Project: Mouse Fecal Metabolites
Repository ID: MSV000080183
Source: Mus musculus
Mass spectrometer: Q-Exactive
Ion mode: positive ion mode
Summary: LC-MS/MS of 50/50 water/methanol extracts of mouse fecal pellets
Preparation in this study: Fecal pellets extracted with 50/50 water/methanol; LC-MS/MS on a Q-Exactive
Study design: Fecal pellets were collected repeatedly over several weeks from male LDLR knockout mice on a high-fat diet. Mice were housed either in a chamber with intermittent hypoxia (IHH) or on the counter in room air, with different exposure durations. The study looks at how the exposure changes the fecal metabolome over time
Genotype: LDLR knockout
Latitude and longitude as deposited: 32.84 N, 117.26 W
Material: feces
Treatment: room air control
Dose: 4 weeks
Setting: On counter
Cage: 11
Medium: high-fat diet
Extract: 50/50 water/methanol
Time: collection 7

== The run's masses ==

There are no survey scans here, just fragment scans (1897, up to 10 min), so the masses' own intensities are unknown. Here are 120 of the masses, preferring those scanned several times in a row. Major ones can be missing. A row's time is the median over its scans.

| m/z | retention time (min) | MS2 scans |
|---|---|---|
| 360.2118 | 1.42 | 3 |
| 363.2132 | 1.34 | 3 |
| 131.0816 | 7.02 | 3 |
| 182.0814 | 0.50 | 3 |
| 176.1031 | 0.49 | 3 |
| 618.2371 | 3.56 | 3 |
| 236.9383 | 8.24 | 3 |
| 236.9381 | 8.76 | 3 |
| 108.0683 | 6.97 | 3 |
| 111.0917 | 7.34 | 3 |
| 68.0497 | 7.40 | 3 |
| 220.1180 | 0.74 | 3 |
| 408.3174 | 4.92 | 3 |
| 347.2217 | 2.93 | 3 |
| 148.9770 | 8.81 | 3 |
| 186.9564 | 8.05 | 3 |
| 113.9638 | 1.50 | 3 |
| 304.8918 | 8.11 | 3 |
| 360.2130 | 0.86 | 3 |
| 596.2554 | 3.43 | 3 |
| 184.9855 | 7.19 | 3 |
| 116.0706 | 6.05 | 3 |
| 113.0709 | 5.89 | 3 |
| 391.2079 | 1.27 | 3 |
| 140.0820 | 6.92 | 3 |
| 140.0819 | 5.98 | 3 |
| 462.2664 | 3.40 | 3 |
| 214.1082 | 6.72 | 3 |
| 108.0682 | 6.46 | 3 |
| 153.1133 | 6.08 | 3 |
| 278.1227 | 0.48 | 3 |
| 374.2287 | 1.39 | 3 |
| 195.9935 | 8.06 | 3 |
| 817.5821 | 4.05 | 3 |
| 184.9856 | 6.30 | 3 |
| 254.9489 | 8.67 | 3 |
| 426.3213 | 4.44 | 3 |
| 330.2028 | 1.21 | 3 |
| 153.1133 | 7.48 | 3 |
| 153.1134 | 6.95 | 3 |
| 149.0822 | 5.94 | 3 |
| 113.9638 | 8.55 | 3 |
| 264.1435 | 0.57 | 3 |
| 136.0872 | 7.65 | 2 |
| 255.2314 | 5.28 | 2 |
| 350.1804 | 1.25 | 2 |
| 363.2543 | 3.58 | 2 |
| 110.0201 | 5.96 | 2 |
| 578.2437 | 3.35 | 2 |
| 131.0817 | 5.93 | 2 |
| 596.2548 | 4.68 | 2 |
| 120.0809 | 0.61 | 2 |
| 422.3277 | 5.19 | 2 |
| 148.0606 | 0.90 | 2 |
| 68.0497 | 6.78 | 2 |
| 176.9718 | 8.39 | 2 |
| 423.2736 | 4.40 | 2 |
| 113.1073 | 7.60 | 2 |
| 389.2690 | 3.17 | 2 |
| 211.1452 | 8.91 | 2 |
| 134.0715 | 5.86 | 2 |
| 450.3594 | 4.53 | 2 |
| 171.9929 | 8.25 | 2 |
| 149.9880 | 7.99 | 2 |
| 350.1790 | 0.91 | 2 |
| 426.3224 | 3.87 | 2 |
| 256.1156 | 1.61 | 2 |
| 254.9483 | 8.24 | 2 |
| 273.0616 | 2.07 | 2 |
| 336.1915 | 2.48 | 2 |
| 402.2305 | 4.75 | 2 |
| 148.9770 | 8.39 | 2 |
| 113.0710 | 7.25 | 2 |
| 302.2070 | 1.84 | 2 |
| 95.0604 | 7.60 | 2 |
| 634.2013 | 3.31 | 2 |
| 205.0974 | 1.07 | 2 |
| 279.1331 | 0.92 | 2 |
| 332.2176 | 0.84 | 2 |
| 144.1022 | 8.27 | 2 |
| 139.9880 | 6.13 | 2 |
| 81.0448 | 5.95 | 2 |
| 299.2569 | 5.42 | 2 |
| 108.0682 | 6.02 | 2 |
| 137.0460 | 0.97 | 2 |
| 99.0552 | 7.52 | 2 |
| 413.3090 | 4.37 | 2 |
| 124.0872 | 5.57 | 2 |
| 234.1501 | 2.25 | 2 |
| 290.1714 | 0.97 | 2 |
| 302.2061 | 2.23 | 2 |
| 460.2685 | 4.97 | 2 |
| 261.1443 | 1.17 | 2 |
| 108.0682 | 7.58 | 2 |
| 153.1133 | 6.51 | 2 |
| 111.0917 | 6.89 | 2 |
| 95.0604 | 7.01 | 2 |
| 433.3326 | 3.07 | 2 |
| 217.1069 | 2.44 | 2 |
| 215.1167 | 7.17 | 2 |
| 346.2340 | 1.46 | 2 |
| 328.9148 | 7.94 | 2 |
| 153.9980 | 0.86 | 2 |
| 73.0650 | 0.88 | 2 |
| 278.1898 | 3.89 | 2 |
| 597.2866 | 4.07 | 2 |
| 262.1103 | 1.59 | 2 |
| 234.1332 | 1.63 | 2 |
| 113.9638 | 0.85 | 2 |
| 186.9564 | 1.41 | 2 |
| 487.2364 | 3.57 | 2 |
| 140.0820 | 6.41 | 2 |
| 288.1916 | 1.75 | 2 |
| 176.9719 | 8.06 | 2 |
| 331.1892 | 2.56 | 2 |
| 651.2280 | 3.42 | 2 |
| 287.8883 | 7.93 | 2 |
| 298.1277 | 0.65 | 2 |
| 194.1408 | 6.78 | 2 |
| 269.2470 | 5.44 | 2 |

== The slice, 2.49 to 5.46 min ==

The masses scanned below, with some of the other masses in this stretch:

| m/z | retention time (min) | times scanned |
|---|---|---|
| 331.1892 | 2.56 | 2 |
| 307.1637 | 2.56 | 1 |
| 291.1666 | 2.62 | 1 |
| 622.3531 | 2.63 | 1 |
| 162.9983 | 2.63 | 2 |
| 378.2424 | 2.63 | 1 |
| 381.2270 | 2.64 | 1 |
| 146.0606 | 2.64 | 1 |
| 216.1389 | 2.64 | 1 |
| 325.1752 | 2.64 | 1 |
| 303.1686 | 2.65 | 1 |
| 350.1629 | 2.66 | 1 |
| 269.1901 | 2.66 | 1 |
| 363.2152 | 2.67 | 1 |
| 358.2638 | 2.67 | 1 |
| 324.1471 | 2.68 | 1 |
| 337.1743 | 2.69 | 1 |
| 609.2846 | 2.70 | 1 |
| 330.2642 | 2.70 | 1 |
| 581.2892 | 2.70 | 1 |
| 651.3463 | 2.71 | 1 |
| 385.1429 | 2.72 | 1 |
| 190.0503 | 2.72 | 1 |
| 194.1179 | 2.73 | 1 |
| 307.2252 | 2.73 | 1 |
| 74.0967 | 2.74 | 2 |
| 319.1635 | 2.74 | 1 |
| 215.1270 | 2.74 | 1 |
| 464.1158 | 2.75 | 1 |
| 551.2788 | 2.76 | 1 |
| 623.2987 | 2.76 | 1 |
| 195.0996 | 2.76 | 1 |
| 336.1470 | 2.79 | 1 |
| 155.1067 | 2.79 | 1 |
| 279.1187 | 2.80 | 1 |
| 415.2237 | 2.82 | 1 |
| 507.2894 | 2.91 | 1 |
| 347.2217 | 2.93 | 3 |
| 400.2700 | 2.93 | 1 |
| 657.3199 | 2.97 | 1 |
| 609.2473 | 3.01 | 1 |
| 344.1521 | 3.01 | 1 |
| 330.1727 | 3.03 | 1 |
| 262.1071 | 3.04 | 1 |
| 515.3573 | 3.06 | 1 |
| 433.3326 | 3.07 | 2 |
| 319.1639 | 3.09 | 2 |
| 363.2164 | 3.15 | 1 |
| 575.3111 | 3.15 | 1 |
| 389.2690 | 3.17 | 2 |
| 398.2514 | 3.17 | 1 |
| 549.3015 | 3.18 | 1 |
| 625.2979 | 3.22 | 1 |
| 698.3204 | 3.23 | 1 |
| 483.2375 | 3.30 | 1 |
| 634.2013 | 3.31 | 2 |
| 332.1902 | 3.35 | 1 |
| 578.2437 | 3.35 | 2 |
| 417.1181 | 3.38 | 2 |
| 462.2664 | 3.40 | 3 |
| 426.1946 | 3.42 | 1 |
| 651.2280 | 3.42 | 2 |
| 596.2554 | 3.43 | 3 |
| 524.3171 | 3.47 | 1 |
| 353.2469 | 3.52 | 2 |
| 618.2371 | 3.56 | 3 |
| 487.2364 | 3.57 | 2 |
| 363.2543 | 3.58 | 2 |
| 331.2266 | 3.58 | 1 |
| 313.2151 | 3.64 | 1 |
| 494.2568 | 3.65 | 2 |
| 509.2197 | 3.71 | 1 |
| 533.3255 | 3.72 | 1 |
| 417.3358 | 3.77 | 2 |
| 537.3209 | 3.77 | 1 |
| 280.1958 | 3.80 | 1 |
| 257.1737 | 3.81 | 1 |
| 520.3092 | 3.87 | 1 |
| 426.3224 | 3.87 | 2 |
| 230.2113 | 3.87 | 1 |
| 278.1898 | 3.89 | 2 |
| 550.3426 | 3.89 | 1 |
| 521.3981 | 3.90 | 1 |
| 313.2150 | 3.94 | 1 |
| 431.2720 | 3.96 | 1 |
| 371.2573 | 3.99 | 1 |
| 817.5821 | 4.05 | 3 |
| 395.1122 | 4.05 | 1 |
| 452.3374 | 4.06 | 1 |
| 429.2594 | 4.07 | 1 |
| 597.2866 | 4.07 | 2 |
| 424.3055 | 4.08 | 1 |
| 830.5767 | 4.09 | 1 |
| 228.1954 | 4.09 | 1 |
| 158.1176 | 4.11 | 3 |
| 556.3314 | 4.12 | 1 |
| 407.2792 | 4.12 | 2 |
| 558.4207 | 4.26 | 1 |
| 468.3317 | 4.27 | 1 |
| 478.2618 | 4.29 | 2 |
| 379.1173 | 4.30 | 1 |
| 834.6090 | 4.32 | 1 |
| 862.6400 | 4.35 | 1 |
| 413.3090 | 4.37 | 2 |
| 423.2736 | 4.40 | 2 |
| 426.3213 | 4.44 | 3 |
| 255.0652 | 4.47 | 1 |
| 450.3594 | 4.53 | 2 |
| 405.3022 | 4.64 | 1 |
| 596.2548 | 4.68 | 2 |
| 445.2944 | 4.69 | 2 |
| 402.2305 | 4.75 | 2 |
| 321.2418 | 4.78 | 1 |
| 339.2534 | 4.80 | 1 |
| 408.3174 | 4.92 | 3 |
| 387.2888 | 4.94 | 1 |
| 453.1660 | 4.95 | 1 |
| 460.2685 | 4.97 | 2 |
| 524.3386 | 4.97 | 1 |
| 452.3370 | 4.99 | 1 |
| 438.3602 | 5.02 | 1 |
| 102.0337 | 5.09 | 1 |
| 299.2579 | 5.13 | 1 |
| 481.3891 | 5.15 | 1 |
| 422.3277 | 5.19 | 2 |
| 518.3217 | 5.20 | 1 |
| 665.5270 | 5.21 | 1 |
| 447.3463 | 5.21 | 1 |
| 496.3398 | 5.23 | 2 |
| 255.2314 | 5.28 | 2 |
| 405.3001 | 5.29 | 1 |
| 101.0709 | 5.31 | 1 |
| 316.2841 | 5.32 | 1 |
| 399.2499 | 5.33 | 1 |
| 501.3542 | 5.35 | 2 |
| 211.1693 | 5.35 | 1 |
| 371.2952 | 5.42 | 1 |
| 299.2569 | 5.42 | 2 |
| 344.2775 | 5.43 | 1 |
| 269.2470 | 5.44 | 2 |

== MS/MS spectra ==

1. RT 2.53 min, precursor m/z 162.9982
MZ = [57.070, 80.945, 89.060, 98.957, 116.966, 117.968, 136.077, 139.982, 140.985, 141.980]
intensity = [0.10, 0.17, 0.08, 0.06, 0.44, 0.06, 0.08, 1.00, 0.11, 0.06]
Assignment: Reads as inorganic or metal-containing ion.

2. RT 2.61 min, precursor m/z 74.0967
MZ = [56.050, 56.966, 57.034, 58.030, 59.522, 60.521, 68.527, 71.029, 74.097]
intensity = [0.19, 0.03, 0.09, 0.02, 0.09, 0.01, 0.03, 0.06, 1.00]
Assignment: Best ion formula, uncertain: C4H12N+. This scan alone may not settle the call.

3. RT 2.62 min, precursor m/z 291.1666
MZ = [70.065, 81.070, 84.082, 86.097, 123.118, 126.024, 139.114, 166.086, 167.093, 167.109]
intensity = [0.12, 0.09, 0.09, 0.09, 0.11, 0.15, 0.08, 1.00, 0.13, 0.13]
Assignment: Small ions: 86.097 C5H12N+, 84.082 C5H10N+, 81.070 C6H9+, 70.065 C4H8N+.

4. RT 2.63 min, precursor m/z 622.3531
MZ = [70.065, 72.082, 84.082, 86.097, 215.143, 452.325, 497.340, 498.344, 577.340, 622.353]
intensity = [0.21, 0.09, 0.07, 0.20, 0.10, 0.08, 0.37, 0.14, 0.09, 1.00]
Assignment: Small ions: 86.097 C5H12N+, 84.082 C5H10N+, 72.082 C4H10N+, 70.065 C4H8N+.

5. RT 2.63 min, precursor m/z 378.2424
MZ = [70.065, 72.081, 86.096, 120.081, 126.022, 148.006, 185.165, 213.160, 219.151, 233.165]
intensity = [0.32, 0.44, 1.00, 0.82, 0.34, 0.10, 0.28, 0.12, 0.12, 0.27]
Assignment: Small ions: 120.081 C8H10N+, 86.096 C5H12N+, 72.081 C4H10N+, 70.065 C4H8N+. Formula candidates: C17H36N3O4S+ 0.27.

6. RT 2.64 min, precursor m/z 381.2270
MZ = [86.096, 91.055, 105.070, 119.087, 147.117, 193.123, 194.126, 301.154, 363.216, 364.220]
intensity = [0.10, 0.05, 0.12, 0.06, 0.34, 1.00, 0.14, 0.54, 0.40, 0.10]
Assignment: Mass differences fit H2O to 363.216. Small ions: 147.117 C11H15+, 105.070 C8H9+, 86.096 C5H12N+.

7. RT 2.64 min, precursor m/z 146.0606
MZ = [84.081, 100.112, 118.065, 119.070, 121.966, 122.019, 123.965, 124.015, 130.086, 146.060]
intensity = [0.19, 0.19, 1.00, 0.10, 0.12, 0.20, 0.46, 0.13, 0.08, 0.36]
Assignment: Composition C9H8NO+; not identified further. Some main peaks are unassigned, so the spectrum may be mixed.

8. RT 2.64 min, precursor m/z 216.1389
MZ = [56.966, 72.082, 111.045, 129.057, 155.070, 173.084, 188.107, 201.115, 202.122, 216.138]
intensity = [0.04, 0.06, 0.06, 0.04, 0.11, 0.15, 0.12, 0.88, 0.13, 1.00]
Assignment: Likely formula C14H17NO ([M+H]+, ion C14H18NO+).
Peak formulas, by exact mass:
  72.082 C4H10N+
  173.084 C11H11NO+•
  188.107 C12H14NO+
  201.115 C13H15NO+•
  202.122 C13H16NO+
  216.138 precursor
Candidates for C14H17NO [M+H]+, with the chance of each:
  6-methoxy-4a-methyl-1,2,3,4-tetrahydrocarbazole, COc1ccc2c(c1)C1(C)CCCCC1=N2 (0.06)
  7-methoxy-9-methyl-1,2,3,4-tetrahydrocarbazole, COc1ccc2c3c(n(C)c2c1)CCCC3 (0.05)
  8-methoxy-5-methyl-2,3,4,9-tetrahydro-1H-carbazole, COc1ccc(C)c2c3c([nH]c12)CCCC3 (0.05)
  COc1cc2c3c(c1)c(C)c(C)n3CCC2 (0.04)
  8-methoxy-9-methyl-1,2,3,4-tetrahydrocarbazole, COc1cccc2c3c(n(C)c12)CCCC3 (0.04)
  not listed (0.76)

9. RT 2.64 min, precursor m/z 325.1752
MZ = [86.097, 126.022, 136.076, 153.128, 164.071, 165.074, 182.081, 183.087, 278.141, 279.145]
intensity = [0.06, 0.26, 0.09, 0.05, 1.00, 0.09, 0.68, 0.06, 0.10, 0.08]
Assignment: Best ion formula, uncertain: C16H25N2O5+. This spectrum alone may not be enough to confirm it.
Peak formulas, by exact mass:
  86.097 C5H12N+
  136.076 C8H10NO+
  153.128 C10H17O+
  164.071 C9H10NO2+
  182.081 C9H12NO3+

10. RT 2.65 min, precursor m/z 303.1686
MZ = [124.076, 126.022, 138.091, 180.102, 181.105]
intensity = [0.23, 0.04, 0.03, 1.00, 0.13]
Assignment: Best ion formula, uncertain: C17H23N2O3+.
Peak formulas, by exact mass:
  124.076 C7H10NO+
  180.102 C10H14NO2+

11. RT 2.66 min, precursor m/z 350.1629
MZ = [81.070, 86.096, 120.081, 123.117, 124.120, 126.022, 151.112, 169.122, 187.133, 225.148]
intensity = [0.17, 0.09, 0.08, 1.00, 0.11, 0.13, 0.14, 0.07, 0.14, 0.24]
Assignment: Small ions: 123.117 C9H15+, 120.081 C8H10N+, 86.096 C5H12N+, 81.070 C6H9+. Formula candidates: C15H28NO6S+ 0.33.

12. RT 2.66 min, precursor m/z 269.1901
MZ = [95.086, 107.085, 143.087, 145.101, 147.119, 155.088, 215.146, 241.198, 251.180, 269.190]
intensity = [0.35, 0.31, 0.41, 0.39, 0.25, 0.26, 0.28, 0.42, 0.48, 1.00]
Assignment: Mass differences fit H2O to 251.180. Small ions: 145.101 C11H13+, 107.085 C8H11+, 95.086 C7H11+.

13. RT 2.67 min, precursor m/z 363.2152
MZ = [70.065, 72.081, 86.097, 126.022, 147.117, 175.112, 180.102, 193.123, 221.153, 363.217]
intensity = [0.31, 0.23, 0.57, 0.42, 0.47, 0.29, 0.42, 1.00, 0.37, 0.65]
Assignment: Small ions: 147.117 C11H15+, 86.097 C5H12N+, 72.081 C4H10N+, 70.065 C4H8N+.

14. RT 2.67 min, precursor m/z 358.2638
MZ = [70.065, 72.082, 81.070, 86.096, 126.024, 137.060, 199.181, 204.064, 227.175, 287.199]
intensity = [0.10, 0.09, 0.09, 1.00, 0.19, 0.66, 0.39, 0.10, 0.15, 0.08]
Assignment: Small ions: 86.096 C5H12N+, 81.070 C6H9+, 72.082 C4H10N+, 70.065 C4H8N+.

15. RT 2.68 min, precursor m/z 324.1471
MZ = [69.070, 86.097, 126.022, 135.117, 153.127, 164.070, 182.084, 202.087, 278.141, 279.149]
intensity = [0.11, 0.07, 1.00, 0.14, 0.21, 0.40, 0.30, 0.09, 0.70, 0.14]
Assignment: Likely formula C13H25NO6S ([M+H]+, ion C13H26NO6S+).
Peak formulas, by exact mass:
  69.070 C5H9+
  86.097 C5H12N+
  126.022 C2H8NO3S+
  135.117 C10H15+
  153.127 C10H17O+
  164.070 C9H10NO2+
  182.084 C6H16NO3S+
  202.087 C12H12NO2+
  278.141 C12H24NO4S+
Candidates for C13H25NO6S [M+H]+, with the chance of each:
  O=C(O)CCCCCCCCCC(=O)NCCS(=O)(=O)O (in silico) (0.14)
  not listed (0.86)

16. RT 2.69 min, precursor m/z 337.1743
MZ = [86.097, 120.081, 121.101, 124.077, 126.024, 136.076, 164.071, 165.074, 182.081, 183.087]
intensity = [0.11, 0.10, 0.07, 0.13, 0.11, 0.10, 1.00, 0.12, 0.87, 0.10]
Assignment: Best ion formula, uncertain: C17H25N2O5+. This scan alone may not settle the call.
Peak formulas, by exact mass:
  86.097 C5H12N+
  120.081 C8H10N+
  121.101 C9H13+
  136.076 C8H10NO+
  164.071 C9H10NO2+
  182.081 C9H12NO3+

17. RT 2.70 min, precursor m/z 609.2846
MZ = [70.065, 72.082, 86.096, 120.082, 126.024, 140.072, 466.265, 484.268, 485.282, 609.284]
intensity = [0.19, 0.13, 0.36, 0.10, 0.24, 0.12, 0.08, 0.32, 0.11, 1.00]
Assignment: Small ions: 140.072 C7H10NO2+, 86.096 C5H12N+, 72.082 C4H10N+, 70.065 C4H8N+.

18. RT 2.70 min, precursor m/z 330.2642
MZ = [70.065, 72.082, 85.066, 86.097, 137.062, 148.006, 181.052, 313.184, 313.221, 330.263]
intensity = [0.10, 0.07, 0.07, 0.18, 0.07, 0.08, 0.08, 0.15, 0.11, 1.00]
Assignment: Small ions: 86.097 C5H12N+, 85.066 C5H9O+, 72.082 C4H10N+, 70.065 C4H8N+.

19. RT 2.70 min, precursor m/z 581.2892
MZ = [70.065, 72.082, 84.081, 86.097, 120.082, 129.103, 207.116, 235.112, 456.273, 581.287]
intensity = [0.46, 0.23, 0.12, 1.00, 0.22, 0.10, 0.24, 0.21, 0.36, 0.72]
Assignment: Small ions: 86.097 C5H12N+, 84.081 C5H10N+, 72.082 C4H10N+, 70.065 C4H8N+.

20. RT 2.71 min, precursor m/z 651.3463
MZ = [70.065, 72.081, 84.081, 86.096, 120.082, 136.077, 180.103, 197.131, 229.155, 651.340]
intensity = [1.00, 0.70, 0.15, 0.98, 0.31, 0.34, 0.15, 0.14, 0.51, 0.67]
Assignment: Small ions: 86.096 C5H12N+, 84.081 C5H10N+, 72.081 C4H10N+, 70.065 C4H8N+.

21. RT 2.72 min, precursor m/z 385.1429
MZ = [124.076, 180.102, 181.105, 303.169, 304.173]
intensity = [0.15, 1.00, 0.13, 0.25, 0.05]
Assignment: Formula candidates: C17H25N2O6S+ 0.22.

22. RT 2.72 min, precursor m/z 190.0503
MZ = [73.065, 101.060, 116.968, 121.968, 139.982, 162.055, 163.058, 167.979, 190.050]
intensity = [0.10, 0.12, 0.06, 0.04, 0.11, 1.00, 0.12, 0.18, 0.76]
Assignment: [M+H]+ of C10H7NO3, probably Kynurenic acid, O=C(O)c1cc(=O)c2ccccc2[nH]1. Class: Quinolines and derivatives.
Peak formulas, by exact mass:
  162.055 C9H8NO2+
  190.050 precursor
Candidates for C10H7NO3 [M+H]+, with the chance of each:
  Kynurenic acid, O=C(O)c1cc(=O)c2ccccc2[nH]1 (0.76)
  not listed (0.24)

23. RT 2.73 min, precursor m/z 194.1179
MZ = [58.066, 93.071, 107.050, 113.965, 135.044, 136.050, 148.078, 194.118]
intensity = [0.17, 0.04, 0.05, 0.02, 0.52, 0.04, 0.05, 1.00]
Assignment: Tentatively (4-carboxyphenyl)methyl-trimethylazanium, C[N+](C)(C)Cc1ccc(C(=O)O)cc1 or a related isomer (C11H16NO2, [M]+).
Peak formulas, by exact mass:
  58.066 C3H8N+
  93.071 C7H9+
  107.050 C7H7O+
  135.044 C8H7O2+
  194.118 precursor
Candidates for C11H16NO2 [M]+, with the chance of each:
  (4-carboxyphenyl)methyl-trimethylazanium, C[N+](C)(C)Cc1ccc(C(=O)O)cc1 (0.49)
  (3-carboxyphenyl)methyl-trimethylazanium, C[N+](C)(C)Cc1cccc(C(=O)O)c1 (0.06)
  not listed (0.45)

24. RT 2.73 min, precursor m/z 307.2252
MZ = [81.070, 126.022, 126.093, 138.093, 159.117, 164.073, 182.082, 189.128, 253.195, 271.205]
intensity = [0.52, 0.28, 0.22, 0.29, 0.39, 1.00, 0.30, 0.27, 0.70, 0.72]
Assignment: Mass differences fit 2 H2O to 271.205, 3 H2O to 253.195. Small ions: 159.117 C12H15+, 81.070 C6H9+.

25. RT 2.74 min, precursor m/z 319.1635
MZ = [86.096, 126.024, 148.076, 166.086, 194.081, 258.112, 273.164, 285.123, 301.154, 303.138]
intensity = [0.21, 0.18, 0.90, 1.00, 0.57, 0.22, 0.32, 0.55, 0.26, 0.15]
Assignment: Best ion formula, uncertain: C17H23N2O4+. This scan alone may not settle the call.
Peak formulas, by exact mass:
  86.096 C5H12N+
  148.076 C9H10NO+
  166.086 C9H12NO2+
  194.081 C10H12NO3+
  258.112 C15H16NO3+
  285.123 C16H17N2O3+
  301.154 C17H21N2O3+

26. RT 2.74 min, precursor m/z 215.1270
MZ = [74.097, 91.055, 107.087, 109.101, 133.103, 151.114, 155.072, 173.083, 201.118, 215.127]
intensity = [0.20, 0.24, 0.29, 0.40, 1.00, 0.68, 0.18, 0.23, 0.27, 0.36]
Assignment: Composition C11H19O4+; not identified further. This scan alone may not settle the call. Some main peaks are unassigned, so the spectrum may be mixed.

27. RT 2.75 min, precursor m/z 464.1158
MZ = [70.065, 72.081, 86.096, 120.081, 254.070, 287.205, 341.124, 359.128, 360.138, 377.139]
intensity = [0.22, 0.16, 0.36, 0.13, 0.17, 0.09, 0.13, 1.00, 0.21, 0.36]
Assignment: Small ions: 120.081 C8H10N+, 86.096 C5H12N+, 72.081 C4H10N+, 70.065 C4H8N+.

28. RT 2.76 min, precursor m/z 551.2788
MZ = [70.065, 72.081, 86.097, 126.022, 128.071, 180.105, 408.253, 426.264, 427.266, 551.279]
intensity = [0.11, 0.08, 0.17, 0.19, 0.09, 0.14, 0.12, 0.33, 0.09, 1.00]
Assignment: Small ions: 86.097 C5H12N+, 72.081 C4H10N+, 70.065 C4H8N+. Formula candidates: C28H43N2O7S+ 0.25.

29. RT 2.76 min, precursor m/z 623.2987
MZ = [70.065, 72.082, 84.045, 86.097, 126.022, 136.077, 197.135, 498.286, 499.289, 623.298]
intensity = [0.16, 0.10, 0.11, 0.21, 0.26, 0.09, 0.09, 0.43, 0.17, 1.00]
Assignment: Small ions: 86.097 C5H12N+, 84.045 C4H6NO+, 72.082 C4H10N+, 70.065 C4H8N+.

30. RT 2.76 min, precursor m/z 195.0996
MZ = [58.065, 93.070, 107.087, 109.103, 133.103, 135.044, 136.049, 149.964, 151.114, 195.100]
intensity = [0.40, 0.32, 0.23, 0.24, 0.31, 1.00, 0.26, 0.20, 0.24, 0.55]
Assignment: Best ion formula, uncertain: C9H16NaO3+. This ion alone may not settle the call.

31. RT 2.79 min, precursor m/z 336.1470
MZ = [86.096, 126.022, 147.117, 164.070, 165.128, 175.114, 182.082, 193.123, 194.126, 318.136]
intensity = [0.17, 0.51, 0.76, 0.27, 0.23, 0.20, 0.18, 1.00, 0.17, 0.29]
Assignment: Best ion formula, uncertain: C14H26NO6S+.
Peak formulas, by exact mass:
  86.096 C5H12N+
  126.022 C2H8NO3S+
  147.117 C11H15+
  164.070 C9H10NO2+
  165.128 C11H17O+
  175.114 C9H19OS+
  182.082 C9H12NO3+
  193.123 C12H17O2+
  318.136 C14H24NO5S+

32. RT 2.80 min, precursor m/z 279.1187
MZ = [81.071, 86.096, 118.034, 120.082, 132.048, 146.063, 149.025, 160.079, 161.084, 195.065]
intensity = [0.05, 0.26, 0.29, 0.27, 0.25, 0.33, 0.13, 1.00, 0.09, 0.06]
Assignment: Small ions: 86.096 C5H12N+. Formula candidates: C11H23N2O2S2+ 0.08.

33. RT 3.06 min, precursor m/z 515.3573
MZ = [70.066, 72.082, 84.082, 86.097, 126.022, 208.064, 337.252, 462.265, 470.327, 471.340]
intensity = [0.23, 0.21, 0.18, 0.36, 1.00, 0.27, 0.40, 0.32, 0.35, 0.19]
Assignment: Small ions: 86.097 C5H12N+, 84.082 C5H10N+, 72.082 C4H10N+, 70.066 C4H8N+.

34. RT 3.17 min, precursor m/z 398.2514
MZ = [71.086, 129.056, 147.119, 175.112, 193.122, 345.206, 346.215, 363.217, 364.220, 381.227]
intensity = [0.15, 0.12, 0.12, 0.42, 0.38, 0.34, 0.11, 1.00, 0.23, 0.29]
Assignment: Best ion formula, uncertain: C21H36NO6+.
Peak formulas, by exact mass:
  71.086 C5H11+
  175.112 C12H15O+
  193.122 C12H17O2+
  345.206 C21H29O4+
  346.215 C21H30O4+•
  363.217 C21H31O5+
  381.227 C21H33O6+
Candidates for C21H32O6 [M+NH4]+, with the chance of each:
  1,11-bis(6-oxooxan-3-yl)undecane-4,8-dione, O=C(CCCC(=O)CCCC1CCC(=O)OC1)CCCC1CCC(=O)OC1 (0.08)
  1,11-bis(2-oxooxan-3-yl)undecane-4,8-dione, O=C(CCCC(=O)CCCC1CCCOC1=O)CCCC1CCCOC1=O (0.06)
  1,11-bis(2-oxooxan-4-yl)undecane-4,8-dione, O=C(CCCC(=O)CCCC1CCOC(=O)C1)CCCC1CCOC(=O)C1 (0.05)
  1,11-bis(6-oxooxan-2-yl)undecane-4,8-dione, O=C(CCCC(=O)CCCC1CCCC(=O)O1)CCCC1CCCC(=O)O1 (0.05)
  not listed (0.76)

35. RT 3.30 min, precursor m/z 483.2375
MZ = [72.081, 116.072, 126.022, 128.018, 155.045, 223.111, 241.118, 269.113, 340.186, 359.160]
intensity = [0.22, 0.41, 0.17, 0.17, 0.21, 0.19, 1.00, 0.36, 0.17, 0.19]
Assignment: Small ions: 72.081 C4H10N+.

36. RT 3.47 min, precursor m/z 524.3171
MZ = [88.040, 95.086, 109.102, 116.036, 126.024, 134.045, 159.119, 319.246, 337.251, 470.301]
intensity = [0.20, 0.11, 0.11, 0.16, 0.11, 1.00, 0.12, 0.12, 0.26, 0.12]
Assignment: Small ions: 109.102 C8H13+, 95.086 C7H11+, 88.040 C3H6NO2+.

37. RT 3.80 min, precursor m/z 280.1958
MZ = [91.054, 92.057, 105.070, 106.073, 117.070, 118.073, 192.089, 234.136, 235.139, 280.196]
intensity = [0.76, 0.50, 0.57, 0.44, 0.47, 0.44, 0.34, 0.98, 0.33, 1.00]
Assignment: No annotation.

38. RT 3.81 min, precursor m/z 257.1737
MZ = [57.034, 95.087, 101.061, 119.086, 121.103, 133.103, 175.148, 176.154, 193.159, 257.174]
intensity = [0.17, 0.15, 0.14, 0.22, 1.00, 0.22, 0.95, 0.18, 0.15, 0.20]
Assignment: Best ion formula, uncertain: C14H25O4+. This ion alone may not settle the call.

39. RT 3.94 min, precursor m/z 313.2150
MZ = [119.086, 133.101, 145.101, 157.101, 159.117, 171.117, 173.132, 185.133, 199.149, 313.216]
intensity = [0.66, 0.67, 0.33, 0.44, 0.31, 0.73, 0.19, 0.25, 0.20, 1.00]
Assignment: Best ion formula, uncertain: C21H29O2+.
Peak formulas, by exact mass:
  119.086 C9H11+
  133.101 C10H13+
  145.101 C11H13+
  157.101 C12H13+
  159.117 C12H15+
  171.117 C13H15+
  173.132 C13H17+
  185.133 C14H17+
  199.149 C15H19+
  313.216 precursor

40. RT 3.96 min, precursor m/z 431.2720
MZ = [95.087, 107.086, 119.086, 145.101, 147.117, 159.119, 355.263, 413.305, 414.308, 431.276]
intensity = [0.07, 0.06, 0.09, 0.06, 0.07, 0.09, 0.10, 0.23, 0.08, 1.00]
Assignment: Small ions: 147.117 C11H15+, 145.101 C11H13+, 119.086 C9H11+, 107.086 C8H11+, 95.087 C7H11+.

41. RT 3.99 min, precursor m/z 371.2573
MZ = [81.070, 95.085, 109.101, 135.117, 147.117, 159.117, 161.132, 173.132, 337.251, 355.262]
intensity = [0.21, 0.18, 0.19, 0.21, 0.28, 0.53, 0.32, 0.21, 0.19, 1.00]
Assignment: Composition C24H35O3+; not identified further. Class: Steroids and steroid derivatives.
Peak formulas, by exact mass:
  81.070 C6H9+
  95.085 C7H11+
  109.101 C8H13+
  135.117 C10H15+
  147.117 C11H15+
  159.117 C12H15+
  161.132 C12H17+
  173.132 C13H17+
Candidates for C24H38O5 [M+H-2H2O]+, with the chance of each:
  CC(CCC(=O)O)C1CCC2C3C(O)C(=O)C4CC(O)CCC4(C)C3CCC12C (0.10)
  not listed (0.90)

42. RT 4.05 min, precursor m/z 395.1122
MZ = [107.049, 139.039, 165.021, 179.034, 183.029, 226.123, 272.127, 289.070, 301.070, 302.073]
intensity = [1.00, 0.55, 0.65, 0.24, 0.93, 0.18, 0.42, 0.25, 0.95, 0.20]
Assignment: Likely formula C22H18O7 ([M+H]+, ion C22H19O7+). Class: Diarylheptanoids.
Peak formulas, by exact mass:
  107.049 C7H7O+
  139.039 C7H7O3+
  179.034 C9H7O4+
  183.029 C8H7O5+
  289.070 C15H13O6+
  301.070 C16H13O6+
Candidates for C22H18O7 [M+H]+, with the chance of each:
  O=C1c2c(O)cc(O)c(Cc3ccccc3O)c2OC(c2ccc(O)cc2)C1O (in silico) (0.11)
  Gericudranin E, O=C1c2c(cc(O)c(Cc3ccc(O)cc3)c2O)OC(c2ccc(O)cc2)C1O (0.04)
  O=C1c2c(cc(O)c(Cc3ccccc3O)c2O)OC(c2ccc(O)cc2)C1O (in silico) (0.03)
  not listed (0.82)

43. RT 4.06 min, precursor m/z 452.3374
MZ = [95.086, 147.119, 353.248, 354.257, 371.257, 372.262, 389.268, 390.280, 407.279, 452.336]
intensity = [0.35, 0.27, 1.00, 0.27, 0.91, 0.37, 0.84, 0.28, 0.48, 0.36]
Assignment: Likely formula C26H42O5 ([M+NH4]+, ion C26H46NO5+). Class: Steroids and steroid derivatives. This scan alone may not settle the call.
Peak formulas, by exact mass:
  95.086 C7H11+
  353.248 C24H33O2+
  354.257 C24H34O2+•
  371.257 C24H35O3+
  389.268 C24H37O4+
  407.279 C24H39O5+
  452.336 precursor
Candidates for C26H42O5 [M+NH4]+, with the chance of each:
  CCOC(=O)CCC(C)C1CCC2C3C(O)CC4CC(O)CCC4(C)C3CC(=O)C12C (in silico) (0.12)
  CCOC(=O)CCC(C)C1CCC2C3C(=O)C(O)C4CC(O)CCC4(C)C3CCC12C (in silico) (0.03)
  not listed (0.85)

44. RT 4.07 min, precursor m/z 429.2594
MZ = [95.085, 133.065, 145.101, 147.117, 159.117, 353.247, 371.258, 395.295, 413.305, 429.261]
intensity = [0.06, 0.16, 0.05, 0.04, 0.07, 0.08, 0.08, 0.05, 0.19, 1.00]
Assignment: Likely formula C24H38O5 ([M+Na]+, ion C24H38NaO5+). Class: Steroids and steroid derivatives.
Peak formulas, by exact mass:
  95.085 C7H11+
  133.065 C9H9O+
  145.101 C11H13+
  147.117 C11H15+
  159.117 C12H15+
  429.261 precursor
Candidates for C24H38O5 [M+Na]+, with the chance of each:
  3alpha,6beta,7beta-Trihydroxy-5beta-chol-22-en-24-oic Acid, CC(C=CC(=O)O)C1CCC2C3C(O)C(O)C4CC(O)CCC4(C)C3CCC12C (0.09)
  7-Ketodeoxycholic acid, CC(CCC(=O)O)C1CCC2C3C(=O)CC4CC(O)CCC4(C)C3CC(O)C12C (0.09)
  not listed (0.82)

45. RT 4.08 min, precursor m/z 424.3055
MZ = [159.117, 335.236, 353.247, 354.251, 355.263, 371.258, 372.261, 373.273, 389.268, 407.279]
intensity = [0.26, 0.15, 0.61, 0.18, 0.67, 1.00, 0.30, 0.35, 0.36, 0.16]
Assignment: Appears at about the same time as scan 44, and together they fit one molecule, C24H38O5, as [M+Na]+ there and [M+NH4]+ here. The ion is then C24H42NO5+.
Peak formulas, by exact mass:
  159.117 C12H15+
  335.236 C24H31O+
  353.247 C24H33O2+
  371.258 C24H35O3+
  389.268 C24H37O4+
  407.279 C24H39O5+

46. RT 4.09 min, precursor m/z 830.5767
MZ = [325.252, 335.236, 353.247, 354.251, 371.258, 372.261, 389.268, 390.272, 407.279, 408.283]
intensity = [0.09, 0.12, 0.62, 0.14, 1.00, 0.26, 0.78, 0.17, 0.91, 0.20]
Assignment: Likely 3-Dehydrocholic acid, CC(CCC(=O)O)C1CCC2C3C(O)CC4CC(=O)CCC4(C)C3CC(O)C12C or a close isomer (C24H38O5, [2M+NH4]+). Class: Steroids and steroid derivatives. This ion alone may not settle the call.
Peak formulas, by exact mass:
  325.252 C23H33O+
  335.236 C24H31O+
  353.247 C24H33O2+
  371.258 C24H35O3+
  389.268 C24H37O4+
  407.279 C24H39O5+

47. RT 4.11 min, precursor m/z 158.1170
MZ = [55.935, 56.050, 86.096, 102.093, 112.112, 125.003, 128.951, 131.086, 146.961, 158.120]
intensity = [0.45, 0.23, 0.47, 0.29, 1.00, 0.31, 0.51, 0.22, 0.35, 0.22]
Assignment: Likely formula C8H15NO2 ([M+H]+, ion C8H16NO2+).

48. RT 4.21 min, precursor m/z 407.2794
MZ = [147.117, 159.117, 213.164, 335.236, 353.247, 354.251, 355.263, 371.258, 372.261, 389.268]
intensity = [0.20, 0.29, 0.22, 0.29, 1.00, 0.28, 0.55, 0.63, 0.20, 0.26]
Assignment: Comes out with scan 46, and the two masses fit one molecule, C24H38O5, as [2M+NH4]+ there and [M+H]+ here. From this scan alone: Level 3: C24H38O5 | [M+H]+ | 3-alpha-7-beta-12-keto or isomer | C1(C(C)CCC(=O)O)CCC2C3C(O)CC4CC(O)CCC4(C)C3CC(=O)C12C Ambiguous: CC(CCC(=O)O)C1CCC2C3C(=O)C(O)C4CC(O)CCC4(C)C3CCC12C fits too. Belongs to Lipids and lipid-like molecules / Steroids and steroid derivatives.
Peak formulas, by exact mass:
  147.117 C11H15+
  159.117 C12H15+
  213.164 C16H21+
  335.236 C24H31O+
  353.247 C24H33O2+
  371.258 C24H35O3+
  389.268 C24H37O4+

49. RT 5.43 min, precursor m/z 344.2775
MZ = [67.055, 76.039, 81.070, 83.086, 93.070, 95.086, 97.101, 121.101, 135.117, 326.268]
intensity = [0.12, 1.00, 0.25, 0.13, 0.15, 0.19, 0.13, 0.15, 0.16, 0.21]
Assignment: Composition C19H38NO4+; not identified further. Class: Carboxylic acids and derivatives.
Peak formulas, by exact mass:
  67.055 C5H7+
  76.039 C2H6NO2+
  81.070 C6H9+
  83.086 C6H11+
  93.070 C7H9+
  95.086 C7H11+
  97.101 C7H13+
  121.101 C9H13+
  135.117 C10H15+
  326.268 C19H36NO3+

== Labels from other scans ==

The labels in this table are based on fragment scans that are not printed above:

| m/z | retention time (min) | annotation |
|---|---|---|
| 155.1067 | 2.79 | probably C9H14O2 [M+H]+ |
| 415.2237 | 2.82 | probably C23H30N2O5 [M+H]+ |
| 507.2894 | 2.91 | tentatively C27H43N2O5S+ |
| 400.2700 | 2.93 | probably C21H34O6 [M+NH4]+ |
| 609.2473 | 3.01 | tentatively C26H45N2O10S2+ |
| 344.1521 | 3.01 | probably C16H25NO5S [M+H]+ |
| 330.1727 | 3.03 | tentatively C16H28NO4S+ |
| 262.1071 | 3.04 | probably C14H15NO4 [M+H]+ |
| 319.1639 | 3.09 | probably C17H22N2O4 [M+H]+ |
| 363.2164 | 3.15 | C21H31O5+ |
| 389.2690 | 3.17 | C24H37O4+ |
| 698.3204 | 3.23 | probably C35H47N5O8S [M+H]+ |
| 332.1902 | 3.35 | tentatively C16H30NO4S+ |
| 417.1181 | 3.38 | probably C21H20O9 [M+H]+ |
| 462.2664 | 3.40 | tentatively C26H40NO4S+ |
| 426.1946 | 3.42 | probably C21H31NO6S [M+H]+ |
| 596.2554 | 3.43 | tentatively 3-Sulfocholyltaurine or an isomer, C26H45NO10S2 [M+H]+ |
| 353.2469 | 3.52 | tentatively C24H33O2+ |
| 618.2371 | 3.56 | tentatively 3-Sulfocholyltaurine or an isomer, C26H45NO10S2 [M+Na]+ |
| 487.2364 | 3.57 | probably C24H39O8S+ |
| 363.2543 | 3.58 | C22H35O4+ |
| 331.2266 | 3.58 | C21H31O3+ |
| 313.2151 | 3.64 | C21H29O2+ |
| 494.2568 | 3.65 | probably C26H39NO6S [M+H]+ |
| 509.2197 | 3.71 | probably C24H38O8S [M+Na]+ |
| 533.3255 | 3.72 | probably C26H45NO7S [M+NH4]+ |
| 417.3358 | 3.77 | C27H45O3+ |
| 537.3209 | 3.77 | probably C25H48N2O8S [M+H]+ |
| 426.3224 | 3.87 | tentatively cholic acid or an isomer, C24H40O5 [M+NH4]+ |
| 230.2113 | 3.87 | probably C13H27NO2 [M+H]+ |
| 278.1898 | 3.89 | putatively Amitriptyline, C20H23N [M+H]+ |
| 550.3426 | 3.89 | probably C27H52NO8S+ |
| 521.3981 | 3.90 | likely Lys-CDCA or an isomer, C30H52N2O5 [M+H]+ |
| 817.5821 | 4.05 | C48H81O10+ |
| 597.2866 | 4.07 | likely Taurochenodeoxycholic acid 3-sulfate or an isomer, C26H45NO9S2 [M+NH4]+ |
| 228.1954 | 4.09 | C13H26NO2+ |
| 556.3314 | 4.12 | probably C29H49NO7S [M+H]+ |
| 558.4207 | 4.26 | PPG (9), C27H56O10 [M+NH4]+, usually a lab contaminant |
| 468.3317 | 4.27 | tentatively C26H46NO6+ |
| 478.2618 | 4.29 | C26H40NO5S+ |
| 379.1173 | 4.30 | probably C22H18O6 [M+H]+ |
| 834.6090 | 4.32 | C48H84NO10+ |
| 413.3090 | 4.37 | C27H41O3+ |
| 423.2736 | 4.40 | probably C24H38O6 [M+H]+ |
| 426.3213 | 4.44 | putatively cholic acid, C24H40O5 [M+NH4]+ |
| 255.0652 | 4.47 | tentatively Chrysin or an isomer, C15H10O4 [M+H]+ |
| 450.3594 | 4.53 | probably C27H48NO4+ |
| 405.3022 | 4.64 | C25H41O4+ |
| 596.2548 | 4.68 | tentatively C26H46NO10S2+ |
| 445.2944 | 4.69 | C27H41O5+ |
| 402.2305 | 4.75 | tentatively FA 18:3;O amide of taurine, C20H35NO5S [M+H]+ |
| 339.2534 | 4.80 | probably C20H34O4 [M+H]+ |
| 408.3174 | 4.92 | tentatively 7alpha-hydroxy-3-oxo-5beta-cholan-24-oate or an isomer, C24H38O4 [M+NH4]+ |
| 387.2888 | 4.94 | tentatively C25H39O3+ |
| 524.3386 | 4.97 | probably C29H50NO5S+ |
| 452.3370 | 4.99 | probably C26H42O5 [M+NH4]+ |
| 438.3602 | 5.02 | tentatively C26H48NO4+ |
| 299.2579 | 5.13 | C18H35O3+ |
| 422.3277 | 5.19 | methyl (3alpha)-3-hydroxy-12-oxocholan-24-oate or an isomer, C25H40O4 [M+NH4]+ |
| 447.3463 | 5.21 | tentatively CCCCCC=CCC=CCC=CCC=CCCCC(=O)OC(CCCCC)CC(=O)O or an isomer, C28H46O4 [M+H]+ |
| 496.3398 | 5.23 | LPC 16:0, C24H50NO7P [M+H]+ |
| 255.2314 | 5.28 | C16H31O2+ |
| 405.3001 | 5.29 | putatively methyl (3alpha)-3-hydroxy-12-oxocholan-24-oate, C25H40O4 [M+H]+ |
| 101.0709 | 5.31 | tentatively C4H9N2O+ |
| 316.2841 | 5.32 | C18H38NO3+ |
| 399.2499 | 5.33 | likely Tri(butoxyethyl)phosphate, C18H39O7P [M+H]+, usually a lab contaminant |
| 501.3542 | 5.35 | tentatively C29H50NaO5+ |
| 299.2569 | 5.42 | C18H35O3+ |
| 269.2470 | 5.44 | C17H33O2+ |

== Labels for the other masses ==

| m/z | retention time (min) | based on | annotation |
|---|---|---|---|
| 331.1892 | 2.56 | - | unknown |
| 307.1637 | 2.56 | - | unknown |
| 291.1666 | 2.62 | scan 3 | unknown |
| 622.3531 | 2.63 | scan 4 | unknown |
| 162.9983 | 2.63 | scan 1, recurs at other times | probably an inorganic or metal-containing ion (perhaps background, or a peak's tail) |
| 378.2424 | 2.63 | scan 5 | unknown |
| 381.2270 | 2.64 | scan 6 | unknown |
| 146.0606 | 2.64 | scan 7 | probably C9H8NO+ (the spectrum may be mixed) |
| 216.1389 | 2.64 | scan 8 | probably C14H17NO [M+H]+ |
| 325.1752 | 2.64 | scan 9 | tentatively C16H25N2O5+ |
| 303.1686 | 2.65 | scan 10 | tentatively C17H23N2O3+ |
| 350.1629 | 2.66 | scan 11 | unknown |
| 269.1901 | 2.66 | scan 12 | unknown |
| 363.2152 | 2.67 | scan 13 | unknown |
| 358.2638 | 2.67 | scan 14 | unknown |
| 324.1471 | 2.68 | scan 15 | probably C13H25NO6S [M+H]+ |
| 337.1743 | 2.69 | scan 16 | tentatively C17H25N2O5+ |
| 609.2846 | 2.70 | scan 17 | unknown |
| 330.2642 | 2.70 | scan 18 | unknown |
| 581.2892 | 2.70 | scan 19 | unknown |
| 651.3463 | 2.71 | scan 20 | unknown |
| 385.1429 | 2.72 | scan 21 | unknown |
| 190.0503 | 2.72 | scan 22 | likely Kynurenic acid, C10H7NO3 [M+H]+ |
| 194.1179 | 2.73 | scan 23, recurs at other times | tentatively (4-carboxyphenyl)methyl-trimethylazanium or an isomer, C11H16NO2 [M]+, usually a lab contaminant (perhaps background, or a peak's tail) |
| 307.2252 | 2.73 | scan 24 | unknown |
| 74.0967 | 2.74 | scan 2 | tentatively C4H12N+ |
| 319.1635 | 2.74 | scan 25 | tentatively C17H23N2O4+ |
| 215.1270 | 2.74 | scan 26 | probably C11H19O4+ (the spectrum may be mixed) |
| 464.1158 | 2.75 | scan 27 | unknown |
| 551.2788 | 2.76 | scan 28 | unknown |
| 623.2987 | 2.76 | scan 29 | unknown |
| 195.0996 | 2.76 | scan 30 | tentatively C9H16NaO3+ |
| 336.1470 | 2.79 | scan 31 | tentatively C14H26NO6S+ |
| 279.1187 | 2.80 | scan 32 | unknown |
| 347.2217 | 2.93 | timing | probably [M+H-2H2O]+ of the molecule that gives 400.2700 (C21H34O6) |
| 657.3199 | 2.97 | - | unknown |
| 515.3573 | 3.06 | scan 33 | unknown |
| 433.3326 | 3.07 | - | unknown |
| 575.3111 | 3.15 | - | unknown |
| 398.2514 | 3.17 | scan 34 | tentatively C21H36NO6+ |
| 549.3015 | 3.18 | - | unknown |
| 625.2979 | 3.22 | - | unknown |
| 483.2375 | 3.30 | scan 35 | unknown |
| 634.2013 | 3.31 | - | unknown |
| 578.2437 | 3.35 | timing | probably [M+H-H2O]+ of the molecule that gives 596.2554 (tentatively 3-Sulfocholyltaurine or an isomer) |
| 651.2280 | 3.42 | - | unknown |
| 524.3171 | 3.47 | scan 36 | unknown |
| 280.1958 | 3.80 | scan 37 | unknown |
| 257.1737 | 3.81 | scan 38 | tentatively C14H25O4+ |
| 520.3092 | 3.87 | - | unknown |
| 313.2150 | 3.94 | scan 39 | tentatively C21H29O2+ |
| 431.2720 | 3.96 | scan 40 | unknown |
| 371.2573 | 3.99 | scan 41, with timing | probably [M+H-2H2O]+ of the molecule that gives 429.2594 (C24H38O5) |
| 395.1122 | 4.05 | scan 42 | probably C22H18O7 [M+H]+ |
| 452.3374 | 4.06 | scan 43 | probably C26H42O5 [M+NH4]+ |
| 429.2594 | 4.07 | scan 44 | probably C24H38O5 [M+Na]+ |
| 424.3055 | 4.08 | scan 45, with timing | probably [M+NH4]+ of the molecule that gives 830.5767 (likely 3-Dehydrocholic acid or an isomer) |
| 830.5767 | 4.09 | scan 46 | likely 3-Dehydrocholic acid or an isomer, C24H38O5 [2M+NH4]+ |
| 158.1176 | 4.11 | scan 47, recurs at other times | probably C8H15NO2 [M+H]+ (perhaps background, or a peak's tail) |
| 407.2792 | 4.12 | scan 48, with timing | tentatively 3-alpha-7-beta-12-keto or an isomer, C24H38O5 [M+H]+, though it may just be [M+H]+ of the molecule that gives 830.5767 (likely 3-Dehydrocholic acid or an isomer) |
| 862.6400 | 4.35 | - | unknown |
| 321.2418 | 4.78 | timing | probably [M+H-H2O]+ of the molecule that gives 339.2534 (C20H34O4) |
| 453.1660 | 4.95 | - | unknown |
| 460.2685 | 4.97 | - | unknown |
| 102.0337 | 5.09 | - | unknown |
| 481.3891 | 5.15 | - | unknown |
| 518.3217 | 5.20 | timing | probably [M+Na]+ of the molecule that gives 496.3398 (LPC 16:0) |
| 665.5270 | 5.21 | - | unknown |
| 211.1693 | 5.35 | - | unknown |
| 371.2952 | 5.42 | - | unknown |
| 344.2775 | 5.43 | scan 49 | C19H38NO4+ |

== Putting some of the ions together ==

- At 2.93 min, 2 masses probably come from one molecule, C21H34O6: 400.2700 [M+NH4]+ and 347.2217 [M+H-2H2O]+.
- At 3.43 min, 2 masses probably come from one molecule, tentatively 3-Sulfocholyltaurine or an isomer (C26H45NO10S2): 596.2554 [M+H]+ and 578.2437 [M+H-H2O]+.
- At 4.07 min, 2 masses probably come from one molecule, C24H38O5: 429.2594 [M+Na]+ and 371.2573 [M+H-2H2O]+.
- At 4.09 min, 2 masses probably come from one molecule, likely 3-Dehydrocholic acid or an isomer (C24H38O5): 830.5767 [2M+NH4]+ and 424.3055 [M+NH4]+.
- At 4.80 min, 2 masses probably come from one molecule, C20H34O4: 339.2534 [M+H]+ and 321.2418 [M+H-H2O]+.
- At 5.23 min, 2 masses probably come from one molecule, LPC 16:0 (C24H50NO7P): 496.3398 [M+H]+ and 518.3217 [M+Na]+.